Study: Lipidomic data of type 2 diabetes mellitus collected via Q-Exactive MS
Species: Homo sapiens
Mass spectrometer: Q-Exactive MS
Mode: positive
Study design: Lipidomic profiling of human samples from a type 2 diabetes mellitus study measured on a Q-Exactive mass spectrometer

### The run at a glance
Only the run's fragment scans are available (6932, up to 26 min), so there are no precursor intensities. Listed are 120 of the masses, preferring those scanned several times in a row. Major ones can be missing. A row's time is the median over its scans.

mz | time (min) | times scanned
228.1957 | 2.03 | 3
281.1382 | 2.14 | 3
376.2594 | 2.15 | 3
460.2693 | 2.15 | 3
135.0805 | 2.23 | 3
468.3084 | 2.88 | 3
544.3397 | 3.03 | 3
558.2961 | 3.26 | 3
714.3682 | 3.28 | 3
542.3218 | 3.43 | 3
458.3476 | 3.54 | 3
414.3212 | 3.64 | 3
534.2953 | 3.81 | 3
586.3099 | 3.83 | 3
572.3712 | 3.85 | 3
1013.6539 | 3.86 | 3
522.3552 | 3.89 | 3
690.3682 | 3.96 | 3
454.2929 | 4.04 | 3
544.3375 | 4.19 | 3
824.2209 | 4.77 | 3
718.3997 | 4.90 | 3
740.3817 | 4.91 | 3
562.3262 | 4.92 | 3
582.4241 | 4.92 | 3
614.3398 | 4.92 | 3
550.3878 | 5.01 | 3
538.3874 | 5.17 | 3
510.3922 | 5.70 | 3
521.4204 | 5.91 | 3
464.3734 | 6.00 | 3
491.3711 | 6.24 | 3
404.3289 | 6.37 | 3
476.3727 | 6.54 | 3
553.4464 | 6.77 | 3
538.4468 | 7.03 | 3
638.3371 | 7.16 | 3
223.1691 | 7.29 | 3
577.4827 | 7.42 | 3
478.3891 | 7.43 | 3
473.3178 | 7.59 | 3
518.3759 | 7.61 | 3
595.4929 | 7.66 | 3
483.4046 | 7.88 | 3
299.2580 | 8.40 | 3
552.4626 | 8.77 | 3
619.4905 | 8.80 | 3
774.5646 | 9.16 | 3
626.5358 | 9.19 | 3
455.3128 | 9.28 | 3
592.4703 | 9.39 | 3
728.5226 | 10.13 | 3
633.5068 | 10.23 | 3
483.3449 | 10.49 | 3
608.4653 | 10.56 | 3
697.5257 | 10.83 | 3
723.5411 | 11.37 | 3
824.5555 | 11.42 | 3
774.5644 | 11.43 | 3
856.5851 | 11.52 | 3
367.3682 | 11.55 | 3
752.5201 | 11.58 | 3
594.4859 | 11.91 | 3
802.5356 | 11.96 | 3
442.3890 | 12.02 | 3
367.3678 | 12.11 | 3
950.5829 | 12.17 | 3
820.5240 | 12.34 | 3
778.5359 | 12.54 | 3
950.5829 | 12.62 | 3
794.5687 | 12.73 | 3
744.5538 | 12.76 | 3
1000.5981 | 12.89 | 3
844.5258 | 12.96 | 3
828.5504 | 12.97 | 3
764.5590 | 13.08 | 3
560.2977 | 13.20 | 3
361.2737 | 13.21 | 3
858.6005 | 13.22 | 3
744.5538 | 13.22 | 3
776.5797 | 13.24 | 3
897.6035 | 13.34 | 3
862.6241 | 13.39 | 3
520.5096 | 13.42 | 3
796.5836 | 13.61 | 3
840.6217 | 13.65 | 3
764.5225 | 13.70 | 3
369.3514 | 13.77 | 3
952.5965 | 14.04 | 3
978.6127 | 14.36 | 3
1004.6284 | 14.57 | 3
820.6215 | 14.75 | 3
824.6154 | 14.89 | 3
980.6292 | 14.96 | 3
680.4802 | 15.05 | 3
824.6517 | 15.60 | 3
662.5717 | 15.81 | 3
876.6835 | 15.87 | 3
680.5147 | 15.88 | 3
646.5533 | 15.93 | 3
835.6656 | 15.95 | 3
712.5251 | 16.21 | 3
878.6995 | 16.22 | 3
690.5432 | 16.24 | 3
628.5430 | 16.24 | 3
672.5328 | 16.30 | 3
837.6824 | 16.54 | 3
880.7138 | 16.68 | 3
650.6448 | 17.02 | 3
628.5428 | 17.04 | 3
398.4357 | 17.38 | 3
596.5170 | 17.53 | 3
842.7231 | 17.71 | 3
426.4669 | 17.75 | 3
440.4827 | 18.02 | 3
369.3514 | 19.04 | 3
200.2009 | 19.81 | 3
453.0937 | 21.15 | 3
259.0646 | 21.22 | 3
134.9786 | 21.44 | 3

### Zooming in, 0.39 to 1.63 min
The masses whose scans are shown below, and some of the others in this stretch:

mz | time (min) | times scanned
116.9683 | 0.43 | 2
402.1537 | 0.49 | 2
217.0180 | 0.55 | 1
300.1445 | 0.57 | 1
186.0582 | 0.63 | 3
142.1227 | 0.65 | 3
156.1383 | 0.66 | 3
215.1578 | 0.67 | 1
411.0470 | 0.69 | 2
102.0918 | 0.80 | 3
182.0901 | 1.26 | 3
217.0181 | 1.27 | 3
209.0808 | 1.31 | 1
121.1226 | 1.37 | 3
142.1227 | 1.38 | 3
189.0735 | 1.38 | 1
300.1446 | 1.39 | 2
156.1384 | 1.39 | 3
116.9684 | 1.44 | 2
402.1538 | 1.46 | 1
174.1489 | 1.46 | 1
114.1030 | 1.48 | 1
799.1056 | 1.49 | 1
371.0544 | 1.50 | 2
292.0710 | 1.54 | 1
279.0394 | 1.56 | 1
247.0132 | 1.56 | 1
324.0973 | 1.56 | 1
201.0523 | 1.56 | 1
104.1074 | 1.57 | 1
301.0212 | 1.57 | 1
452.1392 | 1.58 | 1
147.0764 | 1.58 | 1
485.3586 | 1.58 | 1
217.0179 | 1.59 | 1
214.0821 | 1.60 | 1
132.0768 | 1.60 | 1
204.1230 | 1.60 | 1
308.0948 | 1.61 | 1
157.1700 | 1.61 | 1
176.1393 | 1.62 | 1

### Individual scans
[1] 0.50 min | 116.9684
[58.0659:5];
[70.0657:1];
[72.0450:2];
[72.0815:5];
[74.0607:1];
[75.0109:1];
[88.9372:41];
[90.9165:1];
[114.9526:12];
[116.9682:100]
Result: Reads as inorganic or metal-containing ion.

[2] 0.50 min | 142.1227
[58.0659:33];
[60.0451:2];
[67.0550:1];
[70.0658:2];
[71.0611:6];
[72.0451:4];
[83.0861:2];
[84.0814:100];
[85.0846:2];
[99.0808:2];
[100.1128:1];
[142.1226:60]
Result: Ion C8H16NO+, likely [M+H]+ of C8H15NO; structure open.
Peaks: 58.0659: C3H8N+; 84.0814: C5H10N+; 142.1226: C8H16NO+ (precursor)

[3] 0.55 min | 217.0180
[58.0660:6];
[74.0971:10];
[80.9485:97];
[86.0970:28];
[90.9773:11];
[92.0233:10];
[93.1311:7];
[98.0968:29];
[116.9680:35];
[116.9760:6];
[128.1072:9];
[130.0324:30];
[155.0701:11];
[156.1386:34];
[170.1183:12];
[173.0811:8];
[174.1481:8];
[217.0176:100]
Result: Reads as inorganic or metal-containing ion. A better scan would help confirm this.

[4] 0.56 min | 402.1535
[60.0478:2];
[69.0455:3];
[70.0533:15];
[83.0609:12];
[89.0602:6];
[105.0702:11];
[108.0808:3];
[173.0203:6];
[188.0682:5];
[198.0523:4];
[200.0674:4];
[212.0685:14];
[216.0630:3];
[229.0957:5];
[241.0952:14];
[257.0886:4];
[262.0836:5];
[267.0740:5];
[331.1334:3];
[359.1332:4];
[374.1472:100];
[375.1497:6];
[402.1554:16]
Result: Ranked ion formulas (unconfirmed): C15H22ClN9NaO+, score 0.40. By mass alone: 105.0702 C8H9+, 89.0602 C4H9O2+, 83.0609 C4H7N2+.

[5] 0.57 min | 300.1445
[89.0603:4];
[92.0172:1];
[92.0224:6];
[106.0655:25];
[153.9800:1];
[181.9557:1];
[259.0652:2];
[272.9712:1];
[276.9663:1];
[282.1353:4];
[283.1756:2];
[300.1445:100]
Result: Ranked ion formulas (unconfirmed): C14H22NO6+, score 0.89. The first would be C14H21NO6 as [M+H]+. Under C14H22NO6+: assigned ions: 282.1353 C14H20NO5+, 106.0655 C7H8N+, 89.0603 C4H9O2+. Neutral losses: H2O to 282.1353.

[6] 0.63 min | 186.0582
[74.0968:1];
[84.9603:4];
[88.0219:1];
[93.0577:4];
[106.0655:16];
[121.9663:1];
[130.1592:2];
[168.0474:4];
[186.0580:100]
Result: Best ion formula, uncertain: C8H12NO2S+.
Peaks: 88.0219: C3H6NS+; 93.0577: C6H7N+•; 106.0655: C7H8N+; 168.0474: C8H10NOS+; 186.0580: C8H12NO2S+ (precursor)

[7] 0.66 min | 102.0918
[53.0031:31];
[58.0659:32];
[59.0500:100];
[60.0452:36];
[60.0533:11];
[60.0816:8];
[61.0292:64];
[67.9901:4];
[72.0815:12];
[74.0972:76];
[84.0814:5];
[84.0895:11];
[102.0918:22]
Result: Best ion formula, uncertain: C5H12NO+.
Peaks: 58.0659: C3H8N+; 59.0500: C3H7O+; 60.0452: C2H6NO+; 60.0816: C3H10N+; 72.0815: C4H10N+; 74.0972: C4H12N+; 84.0814: C5H10N+; 102.0918: C5H12NO+ (precursor)

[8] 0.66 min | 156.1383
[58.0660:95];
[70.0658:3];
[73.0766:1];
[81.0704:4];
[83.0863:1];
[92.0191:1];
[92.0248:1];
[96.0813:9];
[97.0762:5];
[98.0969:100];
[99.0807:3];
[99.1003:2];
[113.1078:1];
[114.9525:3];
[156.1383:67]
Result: [M+H]+ of C9H17NO; best candidate, uncertain: Triacetonamine, CC1(C)CC(=O)CC(C)(C)N1.
Peaks: 58.0660: C3H8N+; 81.0704: C6H9+; 96.0813: C6H10N+; 98.0969: C6H12N+; 156.1383: C9H18NO+ (precursor)
Candidates for C9H17NO [M+H]+, with the chance of each: Triacetonamine, CC1(C)CC(=O)CC(C)(C)N1 0.66; something else 0.34

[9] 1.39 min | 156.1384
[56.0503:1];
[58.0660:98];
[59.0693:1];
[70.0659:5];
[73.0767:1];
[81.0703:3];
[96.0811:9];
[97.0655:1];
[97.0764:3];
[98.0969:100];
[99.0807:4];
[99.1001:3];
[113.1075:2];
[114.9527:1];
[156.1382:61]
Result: [M+H]+ of C9H17NO; best candidate, uncertain: Triacetonamine, CC1(C)CC(=O)CC(C)(C)N1.
Peaks: 58.0660: C3H8N+; 70.0659: C4H8N+; 96.0811: C6H10N+; 98.0969: C6H12N+; 156.1382: C9H18NO+ (precursor)
Candidates for C9H17NO [M+H]+, with the chance of each: Triacetonamine, CC1(C)CC(=O)CC(C)(C)N1 0.66; something else 0.34

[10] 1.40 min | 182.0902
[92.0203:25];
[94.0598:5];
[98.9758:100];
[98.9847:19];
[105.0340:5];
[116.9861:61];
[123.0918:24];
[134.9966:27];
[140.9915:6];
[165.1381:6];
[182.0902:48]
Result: Best ion formula, uncertain: C6H13N3NaO2+. Another ion of the same compound would help confirm this. Much of the strong signal is not assigned to this ion.

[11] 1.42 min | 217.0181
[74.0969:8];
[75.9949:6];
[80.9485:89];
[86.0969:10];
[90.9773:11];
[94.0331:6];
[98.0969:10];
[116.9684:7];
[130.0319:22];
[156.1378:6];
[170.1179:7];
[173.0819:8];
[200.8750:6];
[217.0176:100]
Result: Reads as inorganic or metal-containing ion. A better scan would help confirm this.

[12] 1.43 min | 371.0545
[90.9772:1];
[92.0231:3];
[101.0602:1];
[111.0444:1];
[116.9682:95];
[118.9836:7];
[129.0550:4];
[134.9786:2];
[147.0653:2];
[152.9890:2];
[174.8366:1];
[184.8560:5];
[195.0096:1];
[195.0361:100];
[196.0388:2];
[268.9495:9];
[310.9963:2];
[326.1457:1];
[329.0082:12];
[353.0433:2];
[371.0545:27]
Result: Reads as metal adduct ion.

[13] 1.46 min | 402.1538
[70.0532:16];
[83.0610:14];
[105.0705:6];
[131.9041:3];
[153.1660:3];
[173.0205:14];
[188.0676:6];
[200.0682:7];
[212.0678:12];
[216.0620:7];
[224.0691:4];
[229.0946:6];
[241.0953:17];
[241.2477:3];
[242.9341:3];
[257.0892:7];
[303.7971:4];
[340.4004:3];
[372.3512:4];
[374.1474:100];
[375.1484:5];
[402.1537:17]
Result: By mass alone: 105.0705 C8H9+, 83.0610 C4H7N2+.

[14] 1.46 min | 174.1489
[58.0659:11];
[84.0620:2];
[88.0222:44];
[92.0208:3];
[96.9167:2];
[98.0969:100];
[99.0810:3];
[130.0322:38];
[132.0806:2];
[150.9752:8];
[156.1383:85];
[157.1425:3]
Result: The ion is C9H20NO2+.
Peaks: 58.0659: C3H8N+; 98.0969: C6H12N+; 156.1383: C9H18NO+

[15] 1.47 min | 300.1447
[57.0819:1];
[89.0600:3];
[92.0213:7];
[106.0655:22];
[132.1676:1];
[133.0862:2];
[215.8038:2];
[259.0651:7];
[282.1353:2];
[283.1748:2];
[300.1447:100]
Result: Best ion formula, uncertain: C14H22NO6+. A better scan would help confirm this.
Peaks: 89.0600: C4H9O2+; 106.0655: C7H8N+; 133.0862: C6H13O3+; 282.1353: C14H20NO5+; 300.1447: C14H22NO6+ (precursor)

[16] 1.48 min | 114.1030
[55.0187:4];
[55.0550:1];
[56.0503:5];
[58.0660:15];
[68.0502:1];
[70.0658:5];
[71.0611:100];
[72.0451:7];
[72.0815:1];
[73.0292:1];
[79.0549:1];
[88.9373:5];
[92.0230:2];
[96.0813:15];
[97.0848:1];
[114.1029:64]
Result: Ion C5H12N3+, likely [M+H]+ of C5H11N3; structure open.
Peaks: 56.0503: C3H6N+; 58.0660: C3H8N+; 70.0658: C4H8N+; 71.0611: C3H7N2+; 114.1029: C5H12N3+ (precursor)

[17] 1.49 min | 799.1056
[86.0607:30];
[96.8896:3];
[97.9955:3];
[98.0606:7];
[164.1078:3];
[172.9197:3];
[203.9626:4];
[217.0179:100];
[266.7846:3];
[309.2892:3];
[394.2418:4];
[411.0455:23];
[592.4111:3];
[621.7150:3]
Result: By mass alone: 98.0606 C5H8NO+, 86.0607 C4H8NO+.

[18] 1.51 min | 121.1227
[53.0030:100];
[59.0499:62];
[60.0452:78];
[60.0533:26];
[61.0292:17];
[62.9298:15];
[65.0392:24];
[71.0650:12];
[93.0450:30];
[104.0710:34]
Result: No annotation.

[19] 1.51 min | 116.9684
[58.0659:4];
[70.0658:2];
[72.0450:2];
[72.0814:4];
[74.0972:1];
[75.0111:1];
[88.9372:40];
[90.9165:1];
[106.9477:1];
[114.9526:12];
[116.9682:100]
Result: Reads as inorganic or metal-containing ion.

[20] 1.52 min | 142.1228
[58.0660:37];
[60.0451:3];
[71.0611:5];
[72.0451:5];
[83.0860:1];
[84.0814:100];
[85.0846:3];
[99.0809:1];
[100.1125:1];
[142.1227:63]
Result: Ion C8H16NO+, likely [M+H]+ of C8H15NO; structure open.
Peaks: 58.0660: C3H8N+; 72.0451: C3H6NO+; 84.0814: C5H10N+; 142.1227: C8H16NO+ (precursor)

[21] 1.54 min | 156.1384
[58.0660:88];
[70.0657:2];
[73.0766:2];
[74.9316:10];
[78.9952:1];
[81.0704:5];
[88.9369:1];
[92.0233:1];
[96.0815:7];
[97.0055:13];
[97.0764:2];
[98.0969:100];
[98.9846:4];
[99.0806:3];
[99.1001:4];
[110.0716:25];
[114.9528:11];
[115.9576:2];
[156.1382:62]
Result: [M+H]+ of C9H17NO; best candidate, uncertain: Triacetonamine, CC1(C)CC(=O)CC(C)(C)N1.
Peaks: 58.0660: C3H8N+; 81.0704: C6H9+; 96.0815: C6H10N+; 98.0969: C6H12N+; 156.1382: C9H18NO+ (precursor)
Candidates for C9H17NO [M+H]+, with the chance of each: Triacetonamine, CC1(C)CC(=O)CC(C)(C)N1 0.65; something else 0.35

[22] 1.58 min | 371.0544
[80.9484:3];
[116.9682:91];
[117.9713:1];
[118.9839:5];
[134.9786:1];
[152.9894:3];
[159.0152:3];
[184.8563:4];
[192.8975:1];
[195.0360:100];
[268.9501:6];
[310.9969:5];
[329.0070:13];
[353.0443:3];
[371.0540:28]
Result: Reads as metal adduct ion.

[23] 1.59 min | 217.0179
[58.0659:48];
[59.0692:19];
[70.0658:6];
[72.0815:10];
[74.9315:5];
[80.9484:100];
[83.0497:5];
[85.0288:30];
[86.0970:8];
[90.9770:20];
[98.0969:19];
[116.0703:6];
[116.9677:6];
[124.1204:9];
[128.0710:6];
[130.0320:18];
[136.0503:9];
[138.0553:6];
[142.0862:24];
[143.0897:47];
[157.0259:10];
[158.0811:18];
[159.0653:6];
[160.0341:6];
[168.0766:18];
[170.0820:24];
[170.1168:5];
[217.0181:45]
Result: Reads as inorganic or metal-containing ion. A better scan would help confirm this.

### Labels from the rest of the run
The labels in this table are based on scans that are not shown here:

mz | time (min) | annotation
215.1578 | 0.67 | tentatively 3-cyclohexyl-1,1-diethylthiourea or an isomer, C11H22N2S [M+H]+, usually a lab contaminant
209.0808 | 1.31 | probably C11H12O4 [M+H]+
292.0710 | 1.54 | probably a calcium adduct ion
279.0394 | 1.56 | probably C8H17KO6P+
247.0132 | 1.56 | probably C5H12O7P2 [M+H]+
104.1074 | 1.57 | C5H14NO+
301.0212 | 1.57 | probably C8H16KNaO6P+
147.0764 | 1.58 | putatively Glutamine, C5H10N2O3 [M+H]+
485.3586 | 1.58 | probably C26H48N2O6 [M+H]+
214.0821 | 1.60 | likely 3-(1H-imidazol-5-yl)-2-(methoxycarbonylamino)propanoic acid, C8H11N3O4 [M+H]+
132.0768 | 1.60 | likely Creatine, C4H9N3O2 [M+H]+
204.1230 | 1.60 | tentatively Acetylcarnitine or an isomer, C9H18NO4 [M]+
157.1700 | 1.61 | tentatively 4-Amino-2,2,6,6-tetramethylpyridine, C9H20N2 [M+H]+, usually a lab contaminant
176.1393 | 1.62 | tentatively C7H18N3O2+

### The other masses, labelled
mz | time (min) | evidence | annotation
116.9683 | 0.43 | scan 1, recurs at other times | probably an inorganic or metal-containing ion (perhaps background, or a peak's tail)
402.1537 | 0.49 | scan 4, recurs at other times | unknown (perhaps background, or a peak's tail)
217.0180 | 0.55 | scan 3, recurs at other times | probably an inorganic or metal-containing ion (perhaps background, or a peak's tail)
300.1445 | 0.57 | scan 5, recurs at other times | unknown (perhaps background, or a peak's tail)
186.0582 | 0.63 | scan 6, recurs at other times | tentatively C8H12NO2S+ (perhaps background, or a peak's tail)
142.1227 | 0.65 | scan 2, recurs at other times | probably C8H15NO [M+H]+ (perhaps background, or a peak's tail)
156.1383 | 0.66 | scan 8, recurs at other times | tentatively Triacetonamine, C9H17NO [M+H]+, usually a lab contaminant (perhaps background, or a peak's tail)
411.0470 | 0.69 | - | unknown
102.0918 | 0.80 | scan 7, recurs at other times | tentatively C5H12NO+ (perhaps background, or a peak's tail)
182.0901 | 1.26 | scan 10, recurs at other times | tentatively C6H13N3NaO2+ (the spectrum may be mixed) (perhaps background, or a peak's tail)
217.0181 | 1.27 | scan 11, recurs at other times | probably an inorganic or metal-containing ion (perhaps background, or a peak's tail)
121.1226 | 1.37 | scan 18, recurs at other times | unknown (perhaps background, or a peak's tail)
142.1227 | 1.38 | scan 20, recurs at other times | probably C8H15NO [M+H]+ (perhaps background, or a peak's tail)
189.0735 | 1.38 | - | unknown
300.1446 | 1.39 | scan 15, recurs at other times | tentatively C14H22NO6+ (perhaps background, or a peak's tail)
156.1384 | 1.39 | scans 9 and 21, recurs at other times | tentatively Triacetonamine, C9H17NO [M+H]+, usually a lab contaminant (perhaps background, or a peak's tail)
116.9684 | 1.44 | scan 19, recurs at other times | probably an inorganic or metal-containing ion (perhaps background, or a peak's tail)
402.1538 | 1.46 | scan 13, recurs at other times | unknown (perhaps background, or a peak's tail)
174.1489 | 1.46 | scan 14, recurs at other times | C9H20NO2+ (perhaps background, or a peak's tail)
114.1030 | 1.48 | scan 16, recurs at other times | probably C5H11N3 [M+H]+ (perhaps background, or a peak's tail)
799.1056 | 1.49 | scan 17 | unknown
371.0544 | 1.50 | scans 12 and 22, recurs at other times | probably a metal adduct ion (perhaps background, or a peak's tail)
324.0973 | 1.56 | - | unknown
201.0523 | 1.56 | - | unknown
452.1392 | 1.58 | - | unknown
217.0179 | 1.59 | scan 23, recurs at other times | probably an inorganic or metal-containing ion (perhaps background, or a peak's tail)
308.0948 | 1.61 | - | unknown